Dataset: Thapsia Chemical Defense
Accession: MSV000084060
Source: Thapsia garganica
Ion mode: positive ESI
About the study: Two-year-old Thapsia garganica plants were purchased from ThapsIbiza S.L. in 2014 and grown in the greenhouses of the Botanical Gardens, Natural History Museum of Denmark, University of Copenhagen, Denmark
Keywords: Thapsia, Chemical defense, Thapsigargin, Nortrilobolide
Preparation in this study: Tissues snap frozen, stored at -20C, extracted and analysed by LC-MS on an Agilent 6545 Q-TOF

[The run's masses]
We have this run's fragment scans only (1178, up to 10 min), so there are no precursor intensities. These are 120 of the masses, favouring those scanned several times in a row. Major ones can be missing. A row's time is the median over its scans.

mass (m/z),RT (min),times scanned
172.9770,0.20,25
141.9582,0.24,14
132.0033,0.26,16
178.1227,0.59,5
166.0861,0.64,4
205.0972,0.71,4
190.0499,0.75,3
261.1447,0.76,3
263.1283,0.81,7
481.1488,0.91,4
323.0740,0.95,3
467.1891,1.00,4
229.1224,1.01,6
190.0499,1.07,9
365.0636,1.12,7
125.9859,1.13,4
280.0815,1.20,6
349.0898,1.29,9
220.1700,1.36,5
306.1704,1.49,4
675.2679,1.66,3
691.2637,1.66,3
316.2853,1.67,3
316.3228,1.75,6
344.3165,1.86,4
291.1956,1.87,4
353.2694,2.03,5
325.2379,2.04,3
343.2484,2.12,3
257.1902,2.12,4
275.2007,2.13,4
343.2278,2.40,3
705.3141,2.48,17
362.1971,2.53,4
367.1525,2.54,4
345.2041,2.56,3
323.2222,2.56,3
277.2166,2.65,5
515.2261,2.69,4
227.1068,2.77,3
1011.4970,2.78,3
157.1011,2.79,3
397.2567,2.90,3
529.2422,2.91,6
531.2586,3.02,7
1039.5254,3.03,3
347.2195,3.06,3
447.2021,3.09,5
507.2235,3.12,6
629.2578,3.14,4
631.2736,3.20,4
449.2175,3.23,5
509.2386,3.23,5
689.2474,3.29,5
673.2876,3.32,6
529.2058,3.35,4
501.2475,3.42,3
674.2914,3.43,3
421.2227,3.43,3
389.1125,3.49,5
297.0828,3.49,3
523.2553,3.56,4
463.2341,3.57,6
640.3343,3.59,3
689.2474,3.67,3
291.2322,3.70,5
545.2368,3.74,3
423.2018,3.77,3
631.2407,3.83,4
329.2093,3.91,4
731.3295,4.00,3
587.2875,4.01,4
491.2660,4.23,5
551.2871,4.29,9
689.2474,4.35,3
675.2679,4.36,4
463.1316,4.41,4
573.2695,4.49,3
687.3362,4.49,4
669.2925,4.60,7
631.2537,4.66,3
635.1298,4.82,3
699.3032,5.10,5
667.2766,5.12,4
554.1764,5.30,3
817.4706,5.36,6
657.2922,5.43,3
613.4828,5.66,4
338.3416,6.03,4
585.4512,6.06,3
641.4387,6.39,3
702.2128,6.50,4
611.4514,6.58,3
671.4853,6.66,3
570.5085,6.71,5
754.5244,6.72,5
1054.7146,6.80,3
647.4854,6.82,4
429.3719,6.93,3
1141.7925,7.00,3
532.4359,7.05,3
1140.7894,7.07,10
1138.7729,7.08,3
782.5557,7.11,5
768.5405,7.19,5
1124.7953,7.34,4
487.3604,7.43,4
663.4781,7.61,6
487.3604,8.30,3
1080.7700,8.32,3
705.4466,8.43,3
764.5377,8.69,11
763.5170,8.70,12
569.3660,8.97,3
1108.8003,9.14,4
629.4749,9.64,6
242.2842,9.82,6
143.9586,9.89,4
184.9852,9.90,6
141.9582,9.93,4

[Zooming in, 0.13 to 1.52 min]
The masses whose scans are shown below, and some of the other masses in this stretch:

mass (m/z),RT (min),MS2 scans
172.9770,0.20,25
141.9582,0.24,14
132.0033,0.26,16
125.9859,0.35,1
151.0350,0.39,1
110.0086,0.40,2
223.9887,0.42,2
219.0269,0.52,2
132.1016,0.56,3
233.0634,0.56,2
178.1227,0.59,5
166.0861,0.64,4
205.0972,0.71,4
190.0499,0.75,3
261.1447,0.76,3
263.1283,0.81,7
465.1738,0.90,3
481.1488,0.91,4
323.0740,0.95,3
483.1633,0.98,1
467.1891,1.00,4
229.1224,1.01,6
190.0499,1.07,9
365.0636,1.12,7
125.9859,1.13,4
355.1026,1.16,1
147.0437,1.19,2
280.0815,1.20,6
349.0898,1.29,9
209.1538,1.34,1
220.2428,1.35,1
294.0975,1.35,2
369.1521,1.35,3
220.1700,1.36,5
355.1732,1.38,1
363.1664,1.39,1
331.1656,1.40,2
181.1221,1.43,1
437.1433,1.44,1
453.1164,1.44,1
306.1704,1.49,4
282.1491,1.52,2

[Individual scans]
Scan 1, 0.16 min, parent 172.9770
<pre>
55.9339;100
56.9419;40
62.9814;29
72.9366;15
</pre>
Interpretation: Reads as inorganic or metal-containing ion.

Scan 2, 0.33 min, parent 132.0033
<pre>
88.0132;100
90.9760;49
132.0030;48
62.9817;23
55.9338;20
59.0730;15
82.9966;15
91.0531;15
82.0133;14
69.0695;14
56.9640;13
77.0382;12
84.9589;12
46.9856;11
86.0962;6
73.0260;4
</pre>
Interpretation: Reads as salt cluster ion (C3H4NO2Na2+). This scan alone may not settle the call.

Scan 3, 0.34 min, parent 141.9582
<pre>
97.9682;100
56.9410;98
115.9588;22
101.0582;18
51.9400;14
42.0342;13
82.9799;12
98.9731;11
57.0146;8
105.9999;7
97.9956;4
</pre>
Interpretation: Reads as inorganic or metal-containing ion. This scan alone may not settle the call.

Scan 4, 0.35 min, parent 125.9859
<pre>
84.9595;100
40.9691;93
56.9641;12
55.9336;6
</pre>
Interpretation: Reads as inorganic or metal-containing ion.

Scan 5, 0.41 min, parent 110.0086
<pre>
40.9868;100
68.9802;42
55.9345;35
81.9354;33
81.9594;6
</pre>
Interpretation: Reads as inorganic or metal-containing ion.

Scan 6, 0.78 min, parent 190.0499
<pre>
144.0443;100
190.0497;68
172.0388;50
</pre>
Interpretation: Likely formula C10H7NO3 ([M+H]+, ion C10H8NO3+). This scan alone may not settle the call.
Fragment ions: m/z 190.0497 precursor | m/z 172.0388 C10H6NO2+ loss of H2O | m/z 144.0443 C9H6NO+ loss of CH2O2

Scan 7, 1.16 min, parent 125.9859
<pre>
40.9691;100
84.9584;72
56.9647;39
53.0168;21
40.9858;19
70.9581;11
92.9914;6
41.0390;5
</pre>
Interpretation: Reads as inorganic or metal-containing ion.

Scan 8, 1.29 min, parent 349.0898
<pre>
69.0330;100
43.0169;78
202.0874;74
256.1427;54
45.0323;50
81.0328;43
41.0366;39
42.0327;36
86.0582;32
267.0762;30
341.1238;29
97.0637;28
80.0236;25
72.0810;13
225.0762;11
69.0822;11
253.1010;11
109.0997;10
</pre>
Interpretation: Likely formula C15H18O8 ([M+Na]+, ion C15H18NaO8+). This scan alone may not settle the call.
Fragment ions: m/z 225.0762 C11H13O5+ loss of C4H5NaO3 | m/z 109.0997 C8H13+ | m/z 97.0637 C6H9O+ | m/z 81.0328 C5H5O+ | m/z 69.0330 C4H5O+ | m/z 45.0323 C2H5O+ | m/z 43.0169 C2H3O+
Chance of each structure for C15H18O8 [M+Na]+: O=C(O)C=Cc1ccc(OC2OC(CO)C(O)C(O)C2O)cc1: 12% | O=C(C=C(O)c1ccccc1)OC1OC(CO)C(O)C(O)C1O: 6% | O=CC=Cc1ccc(O)c(OC2OC(CO)C(O)C(O)C2O)c1: 3% | other: 79%

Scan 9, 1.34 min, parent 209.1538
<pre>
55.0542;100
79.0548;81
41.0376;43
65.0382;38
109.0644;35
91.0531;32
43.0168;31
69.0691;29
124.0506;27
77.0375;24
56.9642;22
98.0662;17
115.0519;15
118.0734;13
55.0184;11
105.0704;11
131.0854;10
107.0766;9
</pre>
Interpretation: Likely formula C13H20O2 ([M+H]+, ion C13H21O2+).
Fragment ions: m/z 131.0854 C10H11+ | m/z 124.0506 C7H8O2+• | m/z 109.0644 C7H9O+ loss of C6H12O | m/z 105.0704 C8H9+ loss of C5H12O2 | m/z 91.0531 C7H7+ loss of C6H14O2 | m/z 79.0548 C6H7+ loss of C7H14O2 | m/z 77.0375 C6H5+ loss of C7H16O2 | m/z 69.0691 C5H9+ loss of C8H12O2 | m/z 65.0382 C5H5+ loss of C8H16O2 | m/z 55.0542 C4H7+ loss of C9H14O2 | m/z 55.0184 C3H3O+ loss of C10H18O | m/z 43.0168 C2H3O+ loss of C11H18O | m/z 41.0376 C3H5+ loss of C10H16O2

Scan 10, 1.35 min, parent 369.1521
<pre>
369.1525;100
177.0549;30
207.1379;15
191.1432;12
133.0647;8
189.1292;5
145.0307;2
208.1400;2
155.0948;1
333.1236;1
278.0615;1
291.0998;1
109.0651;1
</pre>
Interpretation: Ion formula probably C18H25O8+. This scan alone may not settle the call.
Fragment ions: m/z 369.1525 precursor | m/z 207.1379 C13H19O2+ loss of C5H6O6 | m/z 191.1432 C13H19O+ loss of C5H6O7 | m/z 177.0549 C10H9O3+ loss of C8H16O5 | m/z 133.0647 C9H9O+ | m/z 109.0651 C7H9O+

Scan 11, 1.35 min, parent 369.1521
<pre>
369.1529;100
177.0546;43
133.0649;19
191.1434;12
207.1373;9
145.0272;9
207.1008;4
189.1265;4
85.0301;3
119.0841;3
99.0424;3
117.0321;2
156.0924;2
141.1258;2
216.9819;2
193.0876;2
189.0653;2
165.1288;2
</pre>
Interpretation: Ion formula probably C18H25O8+. This scan alone may not settle the call.
Fragment ions: m/z 369.1529 precursor | m/z 207.1373 C13H19O2+ loss of C5H6O6 | m/z 207.1008 C12H15O3+ loss of C6H10O5 | m/z 191.1434 C13H19O+ loss of C5H6O7 | m/z 189.1265 C13H17O+ loss of C5H8O7 | m/z 177.0546 C10H9O3+ loss of C8H16O5 | m/z 145.0272 C9H5O2+ | m/z 141.1258 C9H17O+ | m/z 133.0649 C9H9O+ | m/z 119.0841 C9H11+ | m/z 117.0321 C8H5O+

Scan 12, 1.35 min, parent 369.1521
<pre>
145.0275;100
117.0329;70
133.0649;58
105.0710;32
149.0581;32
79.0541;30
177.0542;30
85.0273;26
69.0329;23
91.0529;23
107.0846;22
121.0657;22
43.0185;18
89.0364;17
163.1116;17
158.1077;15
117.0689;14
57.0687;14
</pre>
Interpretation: Ion formula probably C18H25O8+. This scan alone may not settle the call.
Fragment ions: m/z 177.0542 C10H9O3+ loss of C8H16O5 | m/z 163.1116 C11H15O+ | m/z 158.1077 C12H14+• | m/z 149.0581 C9H9O2+ | m/z 145.0275 C9H5O2+ | m/z 133.0649 C9H9O+ | m/z 117.0689 C9H9+ | m/z 117.0329 C8H5O+ | m/z 107.0846 C8H11+ | m/z 91.0529 C7H7+ | m/z 85.0273 C4H5O2+ | m/z 79.0541 C6H7+ | m/z 69.0329 C4H5O+ | m/z 57.0687 C4H9+ | m/z 43.0185 C2H3O+

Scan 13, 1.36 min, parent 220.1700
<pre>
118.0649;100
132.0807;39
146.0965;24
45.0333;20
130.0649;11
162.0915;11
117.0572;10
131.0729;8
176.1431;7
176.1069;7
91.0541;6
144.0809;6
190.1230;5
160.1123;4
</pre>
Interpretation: Likely formula C14H21NO ([M+H]+, ion C14H22NO+).
Fragment ions: m/z 190.1230 C12H16NO+ loss of C2H6 | m/z 176.1431 C12H18N+ loss of C2H4O | m/z 176.1069 C11H14NO+ loss of C3H8 | m/z 162.0915 C10H12NO+ loss of C4H10 | m/z 160.1123 C11H14N+ loss of C3H8O | m/z 146.0965 C10H12N+ loss of C4H10O | m/z 132.0807 C9H10N+ loss of C5H12O | m/z 118.0649 C8H8N+ loss of C6H14O | m/z 117.0572 C8H7N+• | m/z 91.0541 C7H7+ loss of C7H15NO | m/z 45.0333 C2H5O+ loss of C12H17N

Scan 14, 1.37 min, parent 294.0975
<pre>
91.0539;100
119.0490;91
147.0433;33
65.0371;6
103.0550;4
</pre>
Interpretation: Ion formula probably C14H16NO6+.
Fragment ions: m/z 147.0433 C9H7O2+ loss of C5H9NO4 | m/z 119.0490 C8H7O+ loss of C6H9NO5 | m/z 103.0550 C8H7+ loss of C6H9NO6 | m/z 91.0539 C7H7+

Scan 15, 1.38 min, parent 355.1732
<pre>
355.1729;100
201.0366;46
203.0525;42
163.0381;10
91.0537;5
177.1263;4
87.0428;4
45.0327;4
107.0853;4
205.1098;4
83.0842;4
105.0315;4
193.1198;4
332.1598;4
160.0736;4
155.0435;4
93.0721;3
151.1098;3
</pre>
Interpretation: Likely formula C16H28O7 ([M+Na]+, ion C16H28NaO7+). This scan alone may not settle the call.
Fragment ions: m/z 355.1729 precursor | m/z 203.0525 C6H12NaO6+ loss of C10H16O | m/z 201.0366 C6H10NaO6+ loss of C10H18O | m/z 193.1198 C10H18NaO2+ loss of C6H10O5 | m/z 177.1263 C12H17O+ | m/z 163.0381 C9H7O3+ | m/z 151.1098 C8H16NaO+ | m/z 107.0853 C8H11+ | m/z 105.0315 C5H6NaO+ | m/z 91.0537 C7H7+ | m/z 87.0428 C4H7O2+ | m/z 83.0842 C6H11+ | m/z 45.0327 C2H5O+

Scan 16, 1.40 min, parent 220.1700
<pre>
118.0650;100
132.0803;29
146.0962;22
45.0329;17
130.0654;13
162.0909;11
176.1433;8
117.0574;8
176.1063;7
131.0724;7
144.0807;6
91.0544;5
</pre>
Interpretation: Likely formula C14H21NO ([M+H]+, ion C14H22NO+).
Fragment ions: m/z 176.1433 C12H18N+ loss of C2H4O | m/z 176.1063 C11H14NO+ loss of C3H8 | m/z 162.0909 C10H12NO+ loss of C4H10 | m/z 146.0962 C10H12N+ loss of C4H10O | m/z 132.0803 C9H10N+ loss of C5H12O | m/z 118.0650 C8H8N+ loss of C6H14O | m/z 91.0544 C7H7+ loss of C7H15NO | m/z 45.0329 C2H5O+ loss of C12H17N

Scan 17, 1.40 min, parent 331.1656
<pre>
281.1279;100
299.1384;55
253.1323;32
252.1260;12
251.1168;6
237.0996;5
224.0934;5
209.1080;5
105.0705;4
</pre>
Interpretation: Likely formula C18H22N2O4 ([M+H]+, ion C18H23N2O4+).
Fragment ions: m/z 299.1384 C17H19N2O3+ loss of CH4O | m/z 281.1279 C17H17N2O2+ | m/z 253.1323 C16H17N2O+ loss of C2H6O3 | m/z 252.1260 C16H16N2O+• | m/z 251.1168 C16H15N2O+ | m/z 237.0996 C15H13N2O+ | m/z 209.1080 C14H13N2+ loss of C4H10O4 | m/z 105.0705 C8H9+
Chance of each structure for C18H22N2O4 [M+H]+: C=CC1=C(C)C(=O)NC1=Cc1[nH]c(COC)c(CCC(=O)O)c1C: 12% | CCC1=C(C)C(=O)NC1=Cc1[nH]c(C=O)c(CCC(=O)OC)c1C: 4% | other: 84%

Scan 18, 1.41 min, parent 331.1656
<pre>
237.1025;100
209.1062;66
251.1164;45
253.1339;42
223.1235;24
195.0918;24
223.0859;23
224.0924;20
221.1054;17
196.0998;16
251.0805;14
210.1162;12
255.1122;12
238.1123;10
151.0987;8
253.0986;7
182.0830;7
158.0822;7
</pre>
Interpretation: Ion formula probably C18H23N2O4+.
Fragment ions: m/z 255.1122 C15H15N2O2+ loss of C3H8O2 | m/z 253.1339 C16H17N2O+ loss of C2H6O3 | m/z 251.1164 C16H15N2O+ | m/z 251.0805 C15H11N2O2+ | m/z 237.1025 C15H13N2O+ | m/z 224.0924 C11H14NO4+ loss of C7H9N | m/z 223.1235 C15H15N2+ loss of C3H8O4 | m/z 221.1054 C15H13N2+ | m/z 209.1062 C14H13N2+ loss of C4H10O4 | m/z 196.0998 C13H12N2+• | m/z 195.0918 C13H11N2+ loss of C5H12O4
Chance of each structure for C18H22N2O4 [M+H]+: Cc1cc(C)cc(Nc2c(NCC(O)CO)cccc2C(=O)O)c1: 20% | other: 80%

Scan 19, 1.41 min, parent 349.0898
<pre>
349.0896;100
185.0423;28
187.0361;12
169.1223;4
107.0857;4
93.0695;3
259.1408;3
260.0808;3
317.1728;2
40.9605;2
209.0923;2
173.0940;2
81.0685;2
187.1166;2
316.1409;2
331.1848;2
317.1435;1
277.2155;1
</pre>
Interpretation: [M+Na]+ of C15H18O8; a weak lead is Coumaroyl Hexoside, O=C(C=Cc1ccc(O)cc1)OC1OC(CO)C(O)C(O)C1O or something close to it.
Fragment ions: m/z 349.0896 precursor | m/z 209.0923 C13H14NaO+ loss of C2H4O7 | m/z 187.0361 C9H8NaO3+ loss of C6H10O5 | m/z 185.0423 C6H10NaO5+ loss of C9H8O3 | m/z 173.0940 C10H14NaO+ loss of C5H4O7 | m/z 107.0857 C8H11+ | m/z 93.0695 C7H9+ | m/z 81.0685 C6H9+
Chance of each structure for C15H18O8 [M+Na]+: Coumaroyl Hexoside, O=C(C=Cc1ccc(O)cc1)OC1OC(CO)C(O)C(O)C1O: 14% | O=C(O)C=Cc1ccc(OC2OC(CO)C(O)C(O)C2O)cc1: 4% | O=C(C=C(O)c1ccccc1)OC1OC(CO)C(O)C(O)C1O: 4% | other: 78%

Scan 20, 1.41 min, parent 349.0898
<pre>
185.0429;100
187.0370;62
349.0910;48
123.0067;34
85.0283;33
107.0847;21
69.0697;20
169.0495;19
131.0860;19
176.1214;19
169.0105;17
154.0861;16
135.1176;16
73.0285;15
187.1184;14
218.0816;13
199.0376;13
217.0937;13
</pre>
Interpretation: [M+Na]+ of C15H18O8; a weak lead is O=C(O)C=Cc1ccccc1OC1OC(CO)C(O)C(O)C1O or something close to it.
Fragment ions: m/z 349.0910 precursor | m/z 199.0376 C12H7O3+ | m/z 187.0370 C9H8NaO3+ loss of C6H10O5 | m/z 185.0429 C8H9O5+ loss of C7H9NaO3 | m/z 169.0495 C8H9O4+ loss of C7H9NaO4 | m/z 169.0105 C5H6NaO5+ loss of C10H12O3 | m/z 131.0860 C10H11+ | m/z 107.0847 C8H11+ | m/z 85.0283 C4H5O2+ | m/z 73.0285 C3H5O2+ | m/z 69.0697 C5H9+
Chance of each structure for C15H18O8 [M+Na]+: O=C(O)C=Cc1ccccc1OC1OC(CO)C(O)C(O)C1O: 7% | O=C(O)C=Cc1ccc(OC2OC(CO)C(O)C(O)C2O)cc1: 5% | O=C(C=C(O)c1ccccc1)OC1OC(CO)C(O)C(O)C1O: 5% | Coumaroyl Hexoside, O=C(C=Cc1ccc(O)cc1)OC1OC(CO)C(O)C(O)C1O: 4% | other: 79%

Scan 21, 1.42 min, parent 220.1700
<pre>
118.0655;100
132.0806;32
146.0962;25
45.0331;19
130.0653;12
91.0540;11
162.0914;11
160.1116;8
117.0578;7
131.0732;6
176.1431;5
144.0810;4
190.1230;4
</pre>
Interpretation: Likely formula C14H21NO ([M+H]+, ion C14H22NO+).
Fragment ions: m/z 190.1230 C12H16NO+ loss of C2H6 | m/z 176.1431 C12H18N+ loss of C2H4O | m/z 162.0914 C10H12NO+ loss of C4H10 | m/z 160.1116 C11H14N+ loss of C3H8O | m/z 146.0962 C10H12N+ loss of C4H10O | m/z 132.0806 C9H10N+ loss of C5H12O | m/z 118.0655 C8H8N+ loss of C6H14O | m/z 91.0540 C7H7+ loss of C7H15NO | m/z 45.0331 C2H5O+ loss of C12H17N

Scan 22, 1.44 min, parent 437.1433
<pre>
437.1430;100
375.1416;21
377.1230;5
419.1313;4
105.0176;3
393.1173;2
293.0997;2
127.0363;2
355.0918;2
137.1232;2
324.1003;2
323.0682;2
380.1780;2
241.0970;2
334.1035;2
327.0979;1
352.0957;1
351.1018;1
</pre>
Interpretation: Ion formula probably C19H26NaO10+. This scan alone may not settle the call.
Fragment ions: m/z 437.1430 precursor | m/z 419.1313 C19H24NaO9+ loss of H2O | m/z 377.1230 C19H21O8+ | m/z 375.1416 C18H24NaO7+ loss of CH2O3 | m/z 351.1018 C15H20NaO8+ loss of C4H6O2 | m/z 127.0363 C4H8NaO3+ | m/z 105.0176 C3H5O4+
Chance of each structure for C19H26O10 [M+Na]+: CC(O)(CC(=O)O)CC(=O)OCC1OC(OCc2ccccc2)C(O)C(O)C1O: 13% | other: 87%

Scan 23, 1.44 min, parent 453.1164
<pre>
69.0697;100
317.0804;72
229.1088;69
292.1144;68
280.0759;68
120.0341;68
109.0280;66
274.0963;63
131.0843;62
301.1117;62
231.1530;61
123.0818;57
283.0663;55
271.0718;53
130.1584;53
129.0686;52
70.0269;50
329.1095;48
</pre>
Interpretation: Low-mass fragments fit 130.1584 C8H20N+, 69.0697 C5H9+.

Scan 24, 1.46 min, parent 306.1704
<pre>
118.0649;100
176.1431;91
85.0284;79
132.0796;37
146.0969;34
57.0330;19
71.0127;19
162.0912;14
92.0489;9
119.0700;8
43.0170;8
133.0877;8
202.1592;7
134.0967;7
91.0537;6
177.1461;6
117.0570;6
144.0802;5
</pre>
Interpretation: Ion formula probably C17H24NO4+.
Fragment ions: m/z 202.1592 C14H20N+ loss of C3H4O4 | m/z 176.1431 C12H18N+ loss of C5H6O4 | m/z 162.0912 C10H12NO+ loss of C7H12O3 | m/z 146.0969 C10H12N+ loss of C7H12O4 | m/z 144.0802 C10H10N+ loss of C7H14O4 | m/z 134.0967 C9H12N+ loss of C8H12O4 | m/z 132.0796 C9H10N+ loss of C8H14O4 | m/z 118.0649 C8H8N+ loss of C9H16O4 | m/z 92.0489 C6H6N+ | m/z 91.0537 C7H7+ | m/z 85.0284 C4H5O2+ | m/z 71.0127 C3H3O2+ | m/z 57.0330 C3H5O+ | m/z 43.0170 C2H3O+

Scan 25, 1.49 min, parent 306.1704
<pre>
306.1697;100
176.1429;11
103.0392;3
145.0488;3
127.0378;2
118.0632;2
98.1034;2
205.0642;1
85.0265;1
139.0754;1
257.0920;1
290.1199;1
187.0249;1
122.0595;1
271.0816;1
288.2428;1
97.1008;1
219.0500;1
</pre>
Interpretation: Formula candidates: C17H24NO4+, score 0.68. If C17H24NO4+: assigned ions: 176.1429 C12H18N+, 145.0488 C6H9O4+, 139.0754 C8H11O2+, 127.0378 C6H7O3+, 122.0595 C7H8NO+, 103.0392 C4H7O3+, 97.1008 C7H13+.

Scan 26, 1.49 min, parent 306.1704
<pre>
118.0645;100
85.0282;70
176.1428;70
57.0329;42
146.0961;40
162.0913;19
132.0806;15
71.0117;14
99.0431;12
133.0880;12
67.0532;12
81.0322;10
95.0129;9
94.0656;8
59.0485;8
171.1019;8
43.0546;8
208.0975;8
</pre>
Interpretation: Ion formula probably C17H24NO4+.
Fragment ions: m/z 208.0975 C11H14NO3+ loss of C6H10O | m/z 176.1428 C12H18N+ loss of C5H6O4 | m/z 171.1019 C9H15O3+ loss of C8H9NO | m/z 162.0913 C10H12NO+ loss of C7H12O3 | m/z 146.0961 C10H12N+ loss of C7H12O4 | m/z 132.0806 C9H10N+ loss of C8H14O4 | m/z 118.0645 C8H8N+ loss of C9H16O4 | m/z 99.0431 C5H7O2+ | m/z 95.0129 C5H3O2+ | m/z 94.0656 C6H8N+ | m/z 85.0282 C4H5O2+ | m/z 81.0322 C5H5O+ | m/z 71.0117 C3H3O2+ | m/z 67.0532 C5H7+ | m/z 59.0485 C3H7O+ | m/z 57.0329 C3H5O+ | m/z 43.0546 C3H7+

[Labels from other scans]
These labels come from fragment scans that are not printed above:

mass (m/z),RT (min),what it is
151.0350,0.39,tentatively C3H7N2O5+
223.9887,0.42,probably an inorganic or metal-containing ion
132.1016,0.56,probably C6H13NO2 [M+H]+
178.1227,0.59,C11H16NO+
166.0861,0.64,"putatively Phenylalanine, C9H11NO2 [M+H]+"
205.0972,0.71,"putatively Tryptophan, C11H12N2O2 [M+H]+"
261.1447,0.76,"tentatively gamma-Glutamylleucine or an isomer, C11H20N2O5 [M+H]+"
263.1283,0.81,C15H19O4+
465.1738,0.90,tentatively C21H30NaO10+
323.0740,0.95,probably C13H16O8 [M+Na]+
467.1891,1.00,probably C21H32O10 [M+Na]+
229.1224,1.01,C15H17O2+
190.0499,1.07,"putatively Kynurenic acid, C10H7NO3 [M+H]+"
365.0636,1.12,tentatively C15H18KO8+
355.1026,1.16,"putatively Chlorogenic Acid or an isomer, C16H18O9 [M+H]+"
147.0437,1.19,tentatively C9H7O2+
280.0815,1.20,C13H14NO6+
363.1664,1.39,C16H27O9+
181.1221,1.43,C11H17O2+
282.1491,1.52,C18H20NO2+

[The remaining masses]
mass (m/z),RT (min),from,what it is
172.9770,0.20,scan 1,probably an inorganic or metal-containing ion
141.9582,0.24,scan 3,probably an inorganic or metal-containing ion
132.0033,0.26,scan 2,probably a salt cluster ion
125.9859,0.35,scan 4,probably an inorganic or metal-containing ion
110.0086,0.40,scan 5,probably an inorganic or metal-containing ion
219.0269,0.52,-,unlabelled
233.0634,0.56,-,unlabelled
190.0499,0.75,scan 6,probably C10H7NO3 [M+H]+
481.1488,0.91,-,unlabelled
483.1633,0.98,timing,probably [M+K]+ of the molecule that gives 467.1891 (C21H32O10)
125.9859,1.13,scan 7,probably an inorganic or metal-containing ion
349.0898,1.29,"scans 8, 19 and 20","tentatively Coumaroyl Hexoside or an isomer, C15H18O8 [M+Na]+"
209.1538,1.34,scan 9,probably C13H20O2 [M+H]+
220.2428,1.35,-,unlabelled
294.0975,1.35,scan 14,tentatively C14H16NO6+
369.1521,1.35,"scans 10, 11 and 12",tentatively C18H25O8+
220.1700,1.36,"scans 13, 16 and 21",probably C14H21NO [M+H]+
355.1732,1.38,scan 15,probably C16H28O7 [M+Na]+
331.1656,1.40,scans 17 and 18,probably C18H22N2O4 [M+H]+
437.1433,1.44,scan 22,tentatively C19H26NaO10+
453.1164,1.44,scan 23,unlabelled
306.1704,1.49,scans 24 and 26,tentatively C17H24NO4+

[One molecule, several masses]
- At 1.00 min, 2 masses probably come from one molecule, C21H32O10: 467.1891 [M+Na]+ and 483.1633 [M+K]+.